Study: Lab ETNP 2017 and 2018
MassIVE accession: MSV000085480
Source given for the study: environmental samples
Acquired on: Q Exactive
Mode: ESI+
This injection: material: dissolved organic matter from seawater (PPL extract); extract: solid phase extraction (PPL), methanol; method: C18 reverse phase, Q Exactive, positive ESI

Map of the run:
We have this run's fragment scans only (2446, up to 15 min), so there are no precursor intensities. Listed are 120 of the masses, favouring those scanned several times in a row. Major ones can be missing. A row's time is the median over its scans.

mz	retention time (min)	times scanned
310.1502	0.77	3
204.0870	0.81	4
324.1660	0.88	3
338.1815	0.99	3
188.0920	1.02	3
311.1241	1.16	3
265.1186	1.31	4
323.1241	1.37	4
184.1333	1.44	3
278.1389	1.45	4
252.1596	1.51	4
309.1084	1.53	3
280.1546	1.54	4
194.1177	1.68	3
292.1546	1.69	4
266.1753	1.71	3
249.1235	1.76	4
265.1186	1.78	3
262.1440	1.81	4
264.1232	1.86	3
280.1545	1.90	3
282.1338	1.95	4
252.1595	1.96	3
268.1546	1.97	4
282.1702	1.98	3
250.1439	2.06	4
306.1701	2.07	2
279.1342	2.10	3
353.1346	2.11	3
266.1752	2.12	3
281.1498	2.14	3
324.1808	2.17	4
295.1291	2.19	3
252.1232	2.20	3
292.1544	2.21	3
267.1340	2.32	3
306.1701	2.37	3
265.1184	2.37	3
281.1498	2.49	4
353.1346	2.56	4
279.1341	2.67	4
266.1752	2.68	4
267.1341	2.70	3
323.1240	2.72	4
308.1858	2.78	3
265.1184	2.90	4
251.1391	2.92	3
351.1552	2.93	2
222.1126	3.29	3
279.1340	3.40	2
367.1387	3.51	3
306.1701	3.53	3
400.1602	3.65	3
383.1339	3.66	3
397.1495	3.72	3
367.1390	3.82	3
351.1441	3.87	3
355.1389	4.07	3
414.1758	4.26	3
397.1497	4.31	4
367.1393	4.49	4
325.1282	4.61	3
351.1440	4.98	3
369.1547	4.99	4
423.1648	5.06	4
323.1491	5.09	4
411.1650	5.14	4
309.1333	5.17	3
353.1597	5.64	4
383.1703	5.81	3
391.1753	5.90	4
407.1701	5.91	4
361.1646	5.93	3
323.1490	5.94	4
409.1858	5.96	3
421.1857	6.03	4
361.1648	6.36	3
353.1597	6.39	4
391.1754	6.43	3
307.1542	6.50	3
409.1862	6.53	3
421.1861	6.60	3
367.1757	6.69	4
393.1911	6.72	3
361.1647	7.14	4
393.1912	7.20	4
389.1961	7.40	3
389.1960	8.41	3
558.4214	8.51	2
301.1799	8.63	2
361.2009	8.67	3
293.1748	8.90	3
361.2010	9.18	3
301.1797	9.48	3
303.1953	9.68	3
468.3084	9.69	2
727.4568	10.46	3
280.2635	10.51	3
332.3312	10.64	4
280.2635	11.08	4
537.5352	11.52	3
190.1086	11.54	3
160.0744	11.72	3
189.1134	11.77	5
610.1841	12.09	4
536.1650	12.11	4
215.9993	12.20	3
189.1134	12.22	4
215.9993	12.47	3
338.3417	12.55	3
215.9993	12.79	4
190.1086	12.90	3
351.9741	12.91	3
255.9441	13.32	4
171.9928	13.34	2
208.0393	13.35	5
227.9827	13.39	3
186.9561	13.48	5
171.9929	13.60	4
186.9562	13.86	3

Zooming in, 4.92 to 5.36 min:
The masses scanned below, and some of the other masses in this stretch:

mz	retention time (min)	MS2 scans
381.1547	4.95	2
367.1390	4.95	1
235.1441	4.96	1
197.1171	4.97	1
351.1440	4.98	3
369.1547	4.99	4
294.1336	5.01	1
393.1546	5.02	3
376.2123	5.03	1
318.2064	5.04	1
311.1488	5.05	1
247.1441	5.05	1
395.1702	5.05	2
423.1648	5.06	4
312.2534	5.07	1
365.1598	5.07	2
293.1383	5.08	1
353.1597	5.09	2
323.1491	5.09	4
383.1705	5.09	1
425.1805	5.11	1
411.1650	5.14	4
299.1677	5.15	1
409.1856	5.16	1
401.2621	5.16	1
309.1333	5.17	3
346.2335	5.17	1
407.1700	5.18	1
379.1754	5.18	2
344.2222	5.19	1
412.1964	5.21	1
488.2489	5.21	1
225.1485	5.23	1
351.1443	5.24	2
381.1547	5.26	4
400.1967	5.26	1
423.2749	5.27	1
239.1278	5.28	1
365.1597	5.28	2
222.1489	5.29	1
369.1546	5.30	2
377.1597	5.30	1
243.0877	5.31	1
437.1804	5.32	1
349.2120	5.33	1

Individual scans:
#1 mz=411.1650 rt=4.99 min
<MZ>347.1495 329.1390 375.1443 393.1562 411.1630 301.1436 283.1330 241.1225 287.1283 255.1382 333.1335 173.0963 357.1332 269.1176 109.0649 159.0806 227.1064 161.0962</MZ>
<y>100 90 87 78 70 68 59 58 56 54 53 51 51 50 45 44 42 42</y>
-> Ion formula C20H27O9+; adduct and structure open.
Peaks: 109.0649: C7H9O+; 159.0806: C11H11O+; 161.0962: C11H13O+; 173.0963: C12H13O+; 227.1064: C15H15O2+ loss of C5H12O7; 241.1225: C16H17O2+ loss of C4H10O7; 255.1382: C17H19O2+ loss of C3H8O7; 269.1176: C17H17O3+; 283.1330: C18H19O3+; 287.1283: C17H19O4+ loss of C3H8O5; 301.1436: C18H21O4+ loss of C2H6O5; 329.1390: C19H21O5+; 333.1335: C18H21O6+ loss of C2H6O3; 347.1495: C19H23O6+ loss of CH2O2 + H2O; 357.1332: C20H21O6+ loss of 3 H2O; 375.1443: C20H23O7+ loss of 2 H2O; 411.1630: precursor

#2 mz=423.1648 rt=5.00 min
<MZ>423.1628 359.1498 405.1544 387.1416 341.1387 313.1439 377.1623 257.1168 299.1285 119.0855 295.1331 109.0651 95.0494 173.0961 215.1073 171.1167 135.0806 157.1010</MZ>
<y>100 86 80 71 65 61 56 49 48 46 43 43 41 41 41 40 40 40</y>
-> C21H27O9+; most likely C21H26O9 as [M+H]+. No structure assigned.
Peaks: 95.0494: C6H7O+; 109.0651: C7H9O+; 119.0855: C9H11+; 135.0806: C9H11O+; 157.1010: C12H13+; 171.1167: C13H15+; 173.0961: C12H13O+; 215.1073: C14H15O2+; 257.1168: C16H17O3+ loss of C5H10O6; 295.1331: C19H19O3+; 299.1285: C18H19O4+ loss of C3H8O5; 313.1439: C19H21O4+ loss of C2H6O5; 341.1387: C20H21O5+; 359.1498: C20H23O6+ loss of CH2O2 + H2O; 405.1544: C21H25O8+ loss of H2O; 423.1628: precursor

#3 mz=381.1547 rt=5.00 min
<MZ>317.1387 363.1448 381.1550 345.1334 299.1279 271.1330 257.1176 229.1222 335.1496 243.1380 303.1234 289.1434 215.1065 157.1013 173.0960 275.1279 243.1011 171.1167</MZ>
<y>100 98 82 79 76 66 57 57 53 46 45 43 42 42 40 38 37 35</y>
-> C19H25O8+; most likely C19H24O8 as [M+H]+. No structure assigned.
Peaks: 157.1013: C12H13+; 171.1167: C13H15+; 173.0960: C12H13O+; 215.1065: C14H15O2+ loss of C5H10O6; 229.1222: C15H17O2+ loss of C4H8O6; 243.1011: C15H15O3+ loss of C4H10O5; 243.1380: C16H19O2+ loss of C3H6O6; 257.1176: C16H17O3+ loss of C3H8O5; 271.1330: C17H19O3+ loss of C2H6O5; 275.1279: C16H19O4+ loss of C3H6O4; 289.1434: C17H21O4+ loss of C2H4O4; 299.1279: C18H19O4+; 303.1234: C17H19O5+ loss of C2H6O3; 317.1387: C18H21O5+ loss of CH2O2 + H2O; 335.1496: C18H23O6+ loss of CH2O2; 345.1334: C19H21O6+ loss of 2 H2O; 363.1448: C19H23O7+ loss of H2O; 381.1550: precursor

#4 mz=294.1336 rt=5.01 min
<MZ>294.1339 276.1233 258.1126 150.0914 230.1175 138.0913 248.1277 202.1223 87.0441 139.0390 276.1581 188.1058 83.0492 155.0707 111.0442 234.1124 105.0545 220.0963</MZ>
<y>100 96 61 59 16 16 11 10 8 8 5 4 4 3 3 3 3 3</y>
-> C15H20NO5+; most likely C15H19NO5 as [M+H]+. No structure assigned.
Peaks: 87.0441: C4H7O2+; 138.0913: C8H12NO+ loss of C7H8O4; 139.0390: C7H7O3+ loss of C8H13NO2; 150.0914: C9H12NO+ loss of C6H8O4; 202.1223: C13H16NO+ loss of C2H4O4; 230.1175: C14H16NO2+ loss of CH2O2 + H2O; 248.1277: C14H18NO3+ loss of CH2O2; 258.1126: C15H16NO3+ loss of 2 H2O; 276.1233: C15H18NO4+ loss of H2O; 294.1339: precursor

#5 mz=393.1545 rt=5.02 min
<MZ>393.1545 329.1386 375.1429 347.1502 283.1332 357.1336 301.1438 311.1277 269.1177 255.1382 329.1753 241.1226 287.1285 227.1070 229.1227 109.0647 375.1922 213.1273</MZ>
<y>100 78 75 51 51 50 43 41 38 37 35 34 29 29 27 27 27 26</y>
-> Ion formula C20H25O8+; adduct and structure open.
Peaks: 109.0647: C7H9O+; 213.1273: C15H17O+ loss of C5H8O7; 227.1070: C15H15O2+ loss of C5H10O6; 229.1227: C15H17O2+ loss of C5H8O6; 241.1226: C16H17O2+ loss of C4H8O6; 255.1382: C17H19O2+ loss of C3H6O6; 269.1177: C17H17O3+ loss of C3H8O5; 283.1332: C18H19O3+ loss of C2H6O5; 287.1285: C17H19O4+ loss of C3H6O4; 301.1438: C18H21O4+ loss of C2H4O4; 311.1277: C19H19O4+; 329.1386: C19H21O5+ loss of CH2O2 + H2O; 347.1502: C19H23O6+ loss of CH2O2; 357.1336: C20H21O6+ loss of 2 H2O; 375.1429: C20H23O7+ loss of H2O; 393.1545: precursor

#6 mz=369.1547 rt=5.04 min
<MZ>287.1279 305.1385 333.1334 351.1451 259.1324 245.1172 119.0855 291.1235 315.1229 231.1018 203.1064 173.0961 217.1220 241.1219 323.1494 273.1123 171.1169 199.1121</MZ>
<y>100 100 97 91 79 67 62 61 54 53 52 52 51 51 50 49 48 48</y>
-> C18H25O8+; most likely C18H24O8 as [M+H]+. No structure assigned.
Peaks: 119.0855: C9H11+; 171.1169: C13H15+ loss of C5H10O8; 173.0961: C12H13O+ loss of C6H12O7; 199.1121: C14H15O+ loss of C4H10O7; 203.1064: C13H15O2+ loss of C5H10O6; 217.1220: C14H17O2+ loss of C4H8O6; 231.1018: C14H15O3+ loss of C4H10O5; 241.1219: C16H17O2+; 245.1172: C15H17O3+ loss of C3H8O5; 259.1324: C16H19O3+ loss of C2H6O5; 273.1123: C16H17O4+; 287.1279: C17H19O4+; 291.1235: C16H19O5+ loss of C2H6O3; 305.1385: C17H21O5+ loss of CH2O2 + H2O; 315.1229: C18H19O5+ loss of 3 H2O; 323.1494: C17H23O6+ loss of CH2O2; 333.1334: C18H21O6+ loss of 2 H2O; 351.1451: C18H23O7+ loss of H2O

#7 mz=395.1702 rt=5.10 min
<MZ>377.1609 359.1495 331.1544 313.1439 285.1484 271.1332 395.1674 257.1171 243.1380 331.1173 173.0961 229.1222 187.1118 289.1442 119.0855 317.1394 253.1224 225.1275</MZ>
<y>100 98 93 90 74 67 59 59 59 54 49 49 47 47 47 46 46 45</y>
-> C20H27O8+; most likely C20H26O8 as [M+H]+. No structure assigned.
Peaks: 119.0855: C9H11+; 173.0961: C12H13O+; 187.1118: C13H15O+; 225.1275: C16H17O+ loss of C4H10O7; 229.1222: C15H17O2+ loss of C5H10O6; 243.1380: C16H19O2+ loss of C4H8O6; 253.1224: C17H17O2+; 257.1171: C16H17O3+ loss of C4H10O5; 271.1332: C17H19O3+ loss of C3H8O5; 285.1484: C18H21O3+ loss of C2H6O5; 289.1442: C17H21O4+ loss of C3H6O4; 313.1439: C19H21O4+; 317.1394: C18H21O5+ loss of C2H6O3; 331.1173: C18H19O6+; 331.1544: C19H23O5+ loss of CH2O2 + H2O; 359.1495: C20H23O6+ loss of 2 H2O; 377.1609: C20H25O7+ loss of H2O; 395.1674: precursor

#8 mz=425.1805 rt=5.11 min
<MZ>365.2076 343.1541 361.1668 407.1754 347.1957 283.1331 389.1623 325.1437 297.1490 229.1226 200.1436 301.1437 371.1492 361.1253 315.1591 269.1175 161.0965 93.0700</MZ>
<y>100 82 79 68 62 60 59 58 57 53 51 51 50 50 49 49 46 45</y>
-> C21H29O9+; most likely C21H28O9 as [M+H]+. No structure assigned.
Peaks: 93.0700: C7H9+; 161.0965: C11H13O+; 229.1226: C15H17O2+ loss of C6H12O7; 283.1331: C18H19O3+; 297.1490: C19H21O3+; 301.1437: C18H21O4+ loss of C3H8O5; 315.1591: C19H23O4+ loss of C2H6O5; 325.1437: C20H21O4+; 343.1541: C20H23O5+; 371.1492: C21H23O6+ loss of 3 H2O

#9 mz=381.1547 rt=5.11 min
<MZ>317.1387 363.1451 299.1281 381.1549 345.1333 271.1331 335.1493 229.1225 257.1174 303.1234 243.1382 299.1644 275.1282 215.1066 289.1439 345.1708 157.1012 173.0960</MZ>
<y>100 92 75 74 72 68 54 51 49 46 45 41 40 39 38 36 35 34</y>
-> C19H25O8+; most likely C19H24O8 as [M+H]+. No structure assigned.
Peaks: 157.1012: C12H13+; 173.0960: C12H13O+; 215.1066: C14H15O2+ loss of C5H10O6; 229.1225: C15H17O2+ loss of C4H8O6; 243.1382: C16H19O2+ loss of C3H6O6; 257.1174: C16H17O3+ loss of C3H8O5; 271.1331: C17H19O3+ loss of C2H6O5; 275.1282: C16H19O4+ loss of C3H6O4; 289.1439: C17H21O4+ loss of C2H4O4; 299.1281: C18H19O4+; 303.1234: C17H19O5+ loss of C2H6O3; 317.1387: C18H21O5+ loss of CH2O2 + H2O; 335.1493: C18H23O6+ loss of CH2O2; 345.1333: C19H21O6+ loss of 2 H2O; 363.1451: C19H23O7+ loss of H2O; 381.1549: precursor

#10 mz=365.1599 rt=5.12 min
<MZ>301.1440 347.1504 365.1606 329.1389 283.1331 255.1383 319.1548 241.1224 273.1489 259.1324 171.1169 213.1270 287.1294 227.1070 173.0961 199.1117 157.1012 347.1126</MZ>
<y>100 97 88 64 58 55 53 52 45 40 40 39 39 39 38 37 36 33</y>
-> C19H25O7+; most likely C19H24O7 as [M+H]+. No structure assigned.
Peaks: 157.1012: C12H13+; 171.1169: C13H15+ loss of C6H10O7; 173.0961: C12H13O+ loss of C7H12O6; 199.1117: C14H15O+ loss of C5H10O6; 213.1270: C15H17O+ loss of C4H8O6; 227.1070: C15H15O2+ loss of C4H10O5; 241.1224: C16H17O2+ loss of C3H8O5; 255.1383: C17H19O2+ loss of C2H6O5; 259.1324: C16H19O3+ loss of C3H6O4; 273.1489: C17H21O3+ loss of C2H4O4; 283.1331: C18H19O3+; 301.1440: C18H21O4+ loss of CH2O2 + H2O; 319.1548: C18H23O5+ loss of CH2O2; 329.1389: C19H21O5+ loss of 2 H2O; 365.1606: precursor

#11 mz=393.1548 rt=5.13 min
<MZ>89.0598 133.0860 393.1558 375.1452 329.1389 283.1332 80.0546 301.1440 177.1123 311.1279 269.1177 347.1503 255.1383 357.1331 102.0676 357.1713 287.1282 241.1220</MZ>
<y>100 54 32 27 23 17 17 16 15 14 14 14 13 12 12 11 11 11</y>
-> Ion formula C20H25O8+; adduct and structure open.
Peaks: 89.0598: C4H9O2+; 177.1123: C8H17O4+; 241.1220: C16H17O2+ loss of C4H8O6; 255.1383: C17H19O2+ loss of C3H6O6; 269.1177: C17H17O3+ loss of C3H8O5; 283.1332: C18H19O3+ loss of C2H6O5; 287.1282: C17H19O4+ loss of C3H6O4; 301.1440: C18H21O4+ loss of C2H4O4; 311.1279: C19H19O4+; 329.1389: C19H21O5+ loss of CH2O2 + H2O; 357.1331: C20H21O6+ loss of 2 H2O; 375.1452: C20H23O7+ loss of H2O; 393.1558: precursor

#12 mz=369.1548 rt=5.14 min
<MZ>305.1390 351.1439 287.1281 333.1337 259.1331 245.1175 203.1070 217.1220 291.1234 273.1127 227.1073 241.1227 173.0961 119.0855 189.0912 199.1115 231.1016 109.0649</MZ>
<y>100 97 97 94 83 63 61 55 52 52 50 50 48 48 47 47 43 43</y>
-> C18H25O8+; most likely C18H24O8 as [M+H]+. No structure assigned.
Peaks: 109.0649: C7H9O+; 119.0855: C9H11+; 173.0961: C12H13O+ loss of C6H12O7; 189.0912: C12H13O2+ loss of C6H12O6; 199.1115: C14H15O+ loss of C4H10O7; 203.1070: C13H15O2+ loss of C5H10O6; 217.1220: C14H17O2+ loss of C4H8O6; 227.1073: C15H15O2+; 231.1016: C14H15O3+ loss of C4H10O5; 241.1227: C16H17O2+; 245.1175: C15H17O3+ loss of C3H8O5; 259.1331: C16H19O3+ loss of C2H6O5; 273.1127: C16H17O4+; 287.1281: C17H19O4+; 291.1234: C16H19O5+ loss of C2H6O3; 305.1390: C17H21O5+ loss of CH2O2 + H2O; 333.1337: C18H21O6+ loss of 2 H2O; 351.1439: C18H23O7+ loss of H2O

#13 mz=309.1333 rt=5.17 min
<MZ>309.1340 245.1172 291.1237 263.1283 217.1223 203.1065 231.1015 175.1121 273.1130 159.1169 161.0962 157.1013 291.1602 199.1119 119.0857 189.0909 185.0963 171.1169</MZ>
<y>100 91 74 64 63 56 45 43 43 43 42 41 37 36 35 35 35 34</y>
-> Ion formula C16H21O6+; adduct and structure open.
Peaks: 119.0857: C9H11+ loss of C7H10O6; 157.1013: C12H13+ loss of C4H8O6; 159.1169: C12H15+ loss of C4H6O6; 161.0962: C11H13O+ loss of C5H8O5; 171.1169: C13H15+ loss of C3H6O6; 175.1121: C12H15O+ loss of C4H6O5; 185.0963: C13H13O+ loss of C3H8O5; 189.0909: C12H13O2+ loss of C4H8O4; 199.1119: C14H15O+ loss of C2H6O5; 203.1065: C13H15O2+ loss of C3H6O4; 217.1223: C14H17O2+ loss of C2H4O4; 231.1015: C14H15O3+ loss of C2H6O3; 245.1172: C15H17O3+ loss of CH2O2 + H2O; 263.1283: C15H19O4+ loss of CH2O2; 273.1130: C16H17O4+ loss of 2 H2O; 291.1237: C16H19O5+ loss of H2O; 309.1340: precursor

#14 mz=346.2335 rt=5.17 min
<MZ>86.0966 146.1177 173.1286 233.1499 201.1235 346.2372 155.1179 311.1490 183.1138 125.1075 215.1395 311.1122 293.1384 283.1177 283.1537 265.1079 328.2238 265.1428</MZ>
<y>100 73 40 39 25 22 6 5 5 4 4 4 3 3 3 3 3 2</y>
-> C16H32N3O5+; most likely C16H31N3O5 as [M+H]+. No structure assigned.
Peaks: 86.0966: C5H12N+; 146.1177: C7H16NO2+; 155.1179: C8H15N2O+ loss of C8H17NO4; 173.1286: C8H17N2O2+ loss of C8H15NO3; 183.1138: C9H15N2O2+ loss of C7H17NO3; 201.1235: C9H17N2O3+ loss of C7H15NO2; 233.1499: C10H21N2O4+ loss of C6H11NO; 346.2372: precursor

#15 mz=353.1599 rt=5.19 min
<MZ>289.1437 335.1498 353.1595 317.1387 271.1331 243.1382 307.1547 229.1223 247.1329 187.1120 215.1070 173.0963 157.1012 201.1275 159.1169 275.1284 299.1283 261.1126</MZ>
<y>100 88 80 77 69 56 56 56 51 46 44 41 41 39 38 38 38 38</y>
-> C18H25O7+; most likely C18H24O7 as [M+H]+. No structure assigned.
Peaks: 157.1012: C12H13+ loss of C6H12O7; 159.1169: C12H15+ loss of C6H10O7; 173.0963: C12H13O+ loss of C6H12O6; 187.1120: C13H15O+ loss of C5H10O6; 201.1275: C14H17O+ loss of C4H8O6; 215.1070: C14H15O2+ loss of C4H10O5; 229.1223: C15H17O2+ loss of C3H8O5; 243.1382: C16H19O2+ loss of C2H6O5; 247.1329: C15H19O3+ loss of C3H6O4; 261.1126: C15H17O4+ loss of C3H8O3; 271.1331: C17H19O3+; 275.1284: C16H19O4+ loss of C2H6O3; 289.1437: C17H21O4+ loss of CH2O2 + H2O; 299.1283: C18H19O4+ loss of 3 H2O; 307.1547: C17H23O5+ loss of CH2O2; 317.1387: C18H21O5+ loss of 2 H2O; 335.1498: C18H23O6+ loss of H2O; 353.1595: precursor
Possible structures for C18H24O7 [M+H]+ (probability): 0.07 CC1C(=O)OC2CC34C5CC(C(C)(C)C)C3C(O)OC4(C(=O)O5)C21O; 0.07 CC(O)C1OC(=O)CC2C1CC1OC(=O)C3(C)C(O)C4OC4C2(C)C13 (in silico); 0.86 other

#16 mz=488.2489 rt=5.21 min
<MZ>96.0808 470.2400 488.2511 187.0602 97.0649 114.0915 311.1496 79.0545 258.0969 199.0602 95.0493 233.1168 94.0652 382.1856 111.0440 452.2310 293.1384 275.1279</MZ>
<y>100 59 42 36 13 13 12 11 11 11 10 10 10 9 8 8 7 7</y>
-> Ion formula C23H38NO10+; adduct and structure open.
Peaks: 79.0545: C6H7+; 94.0652: C6H8N+; 95.0493: C6H7O+; 96.0808: C6H10N+; 97.0649: C6H9O+; 111.0440: C6H7O2+; 114.0915: C6H12NO+; 187.0602: C8H11O5+; 199.0602: C9H11O5+; 233.1168: C14H17O3+; 258.0969: C11H16NO6+; 293.1384: C16H21O5+ loss of C7H17NO5; 311.1496: C16H23O6+ loss of C7H15NO4; 382.1856: C19H28NO7+ loss of C4H10O3; 470.2400: C23H36NO9+ loss of H2O; 488.2511: precursor

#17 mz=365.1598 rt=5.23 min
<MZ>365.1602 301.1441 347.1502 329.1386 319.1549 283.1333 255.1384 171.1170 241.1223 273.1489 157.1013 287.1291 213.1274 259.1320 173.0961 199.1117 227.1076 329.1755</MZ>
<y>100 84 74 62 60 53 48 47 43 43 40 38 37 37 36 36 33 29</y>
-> Ion formula C19H25O7+; adduct and structure open.
Peaks: 157.1013: C12H13+; 171.1170: C13H15+ loss of C6H10O7; 173.0961: C12H13O+ loss of C7H12O6; 199.1117: C14H15O+ loss of C5H10O6; 213.1274: C15H17O+ loss of C4H8O6; 227.1076: C15H15O2+ loss of C4H10O5; 241.1223: C16H17O2+ loss of C3H8O5; 255.1384: C17H19O2+ loss of C2H6O5; 273.1489: C17H21O3+ loss of C2H4O4; 283.1333: C18H19O3+; 301.1441: C18H21O4+ loss of CH2O2 + H2O; 319.1549: C18H23O5+ loss of CH2O2; 329.1386: C19H21O5+ loss of 2 H2O; 347.1502: C19H23O6+ loss of H2O; 365.1602: precursor

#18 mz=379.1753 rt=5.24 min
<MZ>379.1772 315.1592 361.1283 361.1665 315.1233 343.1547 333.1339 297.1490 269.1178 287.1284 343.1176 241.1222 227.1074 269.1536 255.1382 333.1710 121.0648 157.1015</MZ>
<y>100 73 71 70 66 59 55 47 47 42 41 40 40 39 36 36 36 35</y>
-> C20H27O7+; most likely C20H26O7 as [M+H]+. No structure assigned.
Peaks: 121.0648: C8H9O+; 157.1015: C12H13+; 227.1074: C15H15O2+ loss of C5H12O5; 241.1222: C16H17O2+ loss of C4H10O5; 255.1382: C17H19O2+ loss of C3H8O5; 269.1178: C17H17O3+; 269.1536: C18H21O2+ loss of C2H6O5; 287.1284: C17H19O4+ loss of C3H8O3; 297.1490: C19H21O3+; 315.1233: C18H19O5+; 315.1592: C19H23O4+ loss of CH2O2 + H2O; 333.1339: C18H21O6+ loss of C2H6O; 343.1547: C20H23O5+ loss of 2 H2O; 379.1772: precursor

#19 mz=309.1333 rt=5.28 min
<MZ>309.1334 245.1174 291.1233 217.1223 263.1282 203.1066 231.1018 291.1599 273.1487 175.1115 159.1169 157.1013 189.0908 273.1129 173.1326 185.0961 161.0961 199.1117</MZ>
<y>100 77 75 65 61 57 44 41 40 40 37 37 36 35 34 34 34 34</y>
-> C16H21O6+; most likely C16H20O6 as [M+H]+. No structure assigned.
Peaks: 157.1013: C12H13+ loss of C4H8O6; 159.1169: C12H15+ loss of C4H6O6; 161.0961: C11H13O+ loss of C5H8O5; 173.1326: C13H17+ loss of C3H4O6; 175.1115: C12H15O+ loss of C4H6O5; 185.0961: C13H13O+ loss of C3H8O5; 189.0908: C12H13O2+ loss of C4H8O4; 199.1117: C14H15O+ loss of C2H6O5; 203.1066: C13H15O2+ loss of C3H6O4; 217.1223: C14H17O2+ loss of C2H4O4; 231.1018: C14H15O3+ loss of C2H6O3; 245.1174: C15H17O3+ loss of CH2O2 + H2O; 263.1282: C15H19O4+ loss of CH2O2; 273.1129: C16H17O4+ loss of 2 H2O; 291.1233: C16H19O5+ loss of H2O; 309.1334: precursor

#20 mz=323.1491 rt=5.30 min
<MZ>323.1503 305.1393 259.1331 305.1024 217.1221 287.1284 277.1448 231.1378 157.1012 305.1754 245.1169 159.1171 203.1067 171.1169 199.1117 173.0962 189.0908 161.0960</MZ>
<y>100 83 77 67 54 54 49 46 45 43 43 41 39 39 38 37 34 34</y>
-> C17H23O6+; most likely C17H22O6 as [M+H]+. No structure assigned.
Peaks: 157.1012: C12H13+ loss of C5H10O6; 159.1171: C12H15+ loss of C5H8O6; 161.0960: C11H13O+ loss of C6H10O5; 171.1169: C13H15+ loss of C4H8O6; 173.0962: C12H13O+ loss of C5H10O5; 189.0908: C12H13O2+ loss of C5H10O4; 199.1117: C14H15O+ loss of C3H8O5; 203.1067: C13H15O2+ loss of C4H8O4; 217.1221: C14H17O2+ loss of C3H6O4; 231.1378: C15H19O2+ loss of C2H4O4; 245.1169: C15H17O3+ loss of C2H6O3; 259.1331: C16H19O3+ loss of CH2O2 + H2O; 287.1284: C17H19O4+ loss of 2 H2O; 305.1393: C17H21O5+ loss of H2O; 323.1503: precursor

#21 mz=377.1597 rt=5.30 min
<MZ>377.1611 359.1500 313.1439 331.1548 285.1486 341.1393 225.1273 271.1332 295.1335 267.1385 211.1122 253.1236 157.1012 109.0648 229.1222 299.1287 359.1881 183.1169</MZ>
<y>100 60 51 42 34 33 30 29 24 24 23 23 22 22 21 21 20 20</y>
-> Ion formula C20H25O7+; adduct and structure open.
Peaks: 109.0648: C7H9O+; 157.1012: C12H13+; 183.1169: C14H15+ loss of C6H10O7; 211.1122: C15H15O+ loss of C5H10O6; 225.1273: C16H17O+ loss of C4H8O6; 229.1222: C15H17O2+ loss of C5H8O5; 267.1385: C18H19O2+ loss of C2H6O5; 271.1332: C17H19O3+ loss of C3H6O4; 285.1486: C18H21O3+ loss of C2H4O4; 295.1335: C19H19O3+; 299.1287: C18H19O4+ loss of C2H6O3; 313.1439: C19H21O4+ loss of CH2O2 + H2O; 331.1548: C19H23O5+ loss of CH2O2; 341.1393: C20H21O5+ loss of 2 H2O; 359.1500: C20H23O6+ loss of H2O; 377.1611: precursor

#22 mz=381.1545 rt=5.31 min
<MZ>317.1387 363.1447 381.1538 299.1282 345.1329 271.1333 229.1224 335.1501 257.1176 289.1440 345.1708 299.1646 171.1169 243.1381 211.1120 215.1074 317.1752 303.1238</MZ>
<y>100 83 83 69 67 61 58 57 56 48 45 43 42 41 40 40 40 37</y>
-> C19H25O8+; most likely C19H24O8 as [M+H]+. No structure assigned.
Peaks: 171.1169: C13H15+; 211.1120: C15H15O+ loss of C4H10O7; 215.1074: C14H15O2+ loss of C5H10O6; 229.1224: C15H17O2+ loss of C4H8O6; 243.1381: C16H19O2+ loss of C3H6O6; 257.1176: C16H17O3+ loss of C3H8O5; 271.1333: C17H19O3+ loss of C2H6O5; 289.1440: C17H21O4+ loss of C2H4O4; 299.1282: C18H19O4+; 303.1238: C17H19O5+ loss of C2H6O3; 317.1387: C18H21O5+ loss of CH2O2 + H2O; 335.1501: C18H23O6+ loss of CH2O2; 345.1329: C19H21O6+ loss of 2 H2O; 363.1447: C19H23O7+ loss of H2O; 381.1538: precursor

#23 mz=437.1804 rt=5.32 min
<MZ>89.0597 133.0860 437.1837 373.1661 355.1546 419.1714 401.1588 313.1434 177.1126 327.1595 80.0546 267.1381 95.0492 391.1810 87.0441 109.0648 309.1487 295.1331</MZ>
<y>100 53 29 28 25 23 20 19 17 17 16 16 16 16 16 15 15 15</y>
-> C22H29O9+; most likely C22H28O9 as [M+H]+. No structure assigned.
Peaks: 87.0441: C4H7O2+; 89.0597: C4H9O2+; 95.0492: C6H7O+; 109.0648: C7H9O+; 177.1126: C8H17O4+; 267.1381: C18H19O2+ loss of C4H10O7; 295.1331: C19H19O3+; 309.1487: C20H21O3+; 313.1434: C19H21O4+ loss of C3H8O5; 327.1595: C20H23O4+ loss of C2H6O5; 355.1546: C21H23O5+; 401.1588: C22H25O7+ loss of 2 H2O; 419.1714: C22H27O8+ loss of H2O; 437.1837: precursor

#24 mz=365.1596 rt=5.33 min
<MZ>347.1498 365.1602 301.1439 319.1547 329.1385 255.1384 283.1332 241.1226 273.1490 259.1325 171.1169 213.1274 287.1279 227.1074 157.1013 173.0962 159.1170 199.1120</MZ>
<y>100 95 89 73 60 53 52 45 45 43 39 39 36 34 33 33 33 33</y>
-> Ion formula C19H25O7+; adduct and structure open.
Peaks: 157.1013: C12H13+; 159.1170: C12H15+; 171.1169: C13H15+ loss of C6H10O7; 173.0962: C12H13O+ loss of C7H12O6; 199.1120: C14H15O+ loss of C5H10O6; 213.1274: C15H17O+ loss of C4H8O6; 227.1074: C15H15O2+ loss of C4H10O5; 241.1226: C16H17O2+ loss of C3H8O5; 255.1384: C17H19O2+ loss of C2H6O5; 259.1325: C16H19O3+ loss of C3H6O4; 273.1490: C17H21O3+ loss of C2H4O4; 283.1332: C18H19O3+; 287.1279: C17H19O4+ loss of C2H6O3; 301.1439: C18H21O4+ loss of CH2O2 + H2O; 319.1547: C18H23O5+ loss of CH2O2; 329.1385: C19H21O5+ loss of 2 H2O; 347.1498: C19H23O6+ loss of H2O; 365.1602: precursor

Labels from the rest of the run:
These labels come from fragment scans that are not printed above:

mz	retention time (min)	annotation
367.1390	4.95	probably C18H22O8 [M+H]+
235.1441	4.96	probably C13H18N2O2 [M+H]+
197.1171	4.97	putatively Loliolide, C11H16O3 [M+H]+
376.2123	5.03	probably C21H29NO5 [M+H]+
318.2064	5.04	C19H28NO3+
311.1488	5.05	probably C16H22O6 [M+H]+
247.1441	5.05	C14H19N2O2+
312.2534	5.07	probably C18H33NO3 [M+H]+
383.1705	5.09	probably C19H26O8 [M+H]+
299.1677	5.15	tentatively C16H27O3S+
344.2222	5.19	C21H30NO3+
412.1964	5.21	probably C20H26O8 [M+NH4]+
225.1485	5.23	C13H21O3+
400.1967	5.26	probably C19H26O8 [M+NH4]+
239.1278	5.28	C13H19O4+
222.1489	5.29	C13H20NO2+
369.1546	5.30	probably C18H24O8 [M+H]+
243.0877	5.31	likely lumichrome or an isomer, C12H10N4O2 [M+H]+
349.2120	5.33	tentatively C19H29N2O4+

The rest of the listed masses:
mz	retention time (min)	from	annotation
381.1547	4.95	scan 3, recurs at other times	probably C19H24O8 [M+H]+ (perhaps background, or a peak's tail)
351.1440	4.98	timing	probably [M+H-H2O]+ of the molecule that gives 369.1547 (C18H24O8)
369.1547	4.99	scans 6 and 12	probably C18H24O8 [M+H]+
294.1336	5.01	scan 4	probably C15H19NO5 [M+H]+
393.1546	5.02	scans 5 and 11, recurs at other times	C20H25O8+ (perhaps background, or a peak's tail)
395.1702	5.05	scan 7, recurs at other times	probably C20H26O8 [M+H]+ (perhaps background, or a peak's tail)
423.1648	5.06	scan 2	probably C21H26O9 [M+H]+
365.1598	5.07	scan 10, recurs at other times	probably C19H24O7 [M+H]+ (perhaps background, or a peak's tail)
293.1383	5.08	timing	probably [M+H-H2O]+ of the molecule that gives 311.1488 (C16H22O6)
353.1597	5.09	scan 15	probably C18H24O7 [M+H]+
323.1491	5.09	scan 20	probably C17H22O6 [M+H]+
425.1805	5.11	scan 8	probably C21H28O9 [M+H]+
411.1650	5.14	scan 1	C20H27O9+
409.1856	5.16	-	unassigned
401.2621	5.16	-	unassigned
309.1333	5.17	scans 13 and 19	probably C16H20O6 [M+H]+
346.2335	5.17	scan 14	probably C16H31N3O5 [M+H]+
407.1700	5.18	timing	probably [M+H-H2O]+ of the molecule that gives 425.1805 (C21H28O9)
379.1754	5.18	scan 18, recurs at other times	probably C20H26O7 [M+H]+ (perhaps background, or a peak's tail)
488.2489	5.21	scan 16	C23H38NO10+
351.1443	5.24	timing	probably [M+H-H2O]+ of the molecule that gives 369.1546 (C18H24O8)
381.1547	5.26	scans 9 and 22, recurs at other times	probably C19H24O8 [M+H]+ (perhaps background, or a peak's tail)
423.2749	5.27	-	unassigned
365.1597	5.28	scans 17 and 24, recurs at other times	C19H25O7+ (perhaps background, or a peak's tail)
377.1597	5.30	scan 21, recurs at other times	C20H25O7+ (perhaps background, or a peak's tail)
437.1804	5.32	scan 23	probably C22H28O9 [M+H]+

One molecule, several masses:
- At 4.99 min, 2 masses probably come from one molecule, C18H24O8: 369.1547 [M+H]+ and 351.1440 [M+H-H2O]+.
- At 5.05 min, 2 masses probably come from one molecule, C16H22O6: 311.1488 [M+H]+ and 293.1383 [M+H-H2O]+.
- At 5.11 min, 2 masses probably come from one molecule, C21H28O9: 425.1805 [M+H]+ and 407.1700 [M+H-H2O]+.
- At 5.30 min, 2 masses probably come from one molecule, C18H24O8: 369.1546 [M+H]+ and 351.1443 [M+H-H2O]+.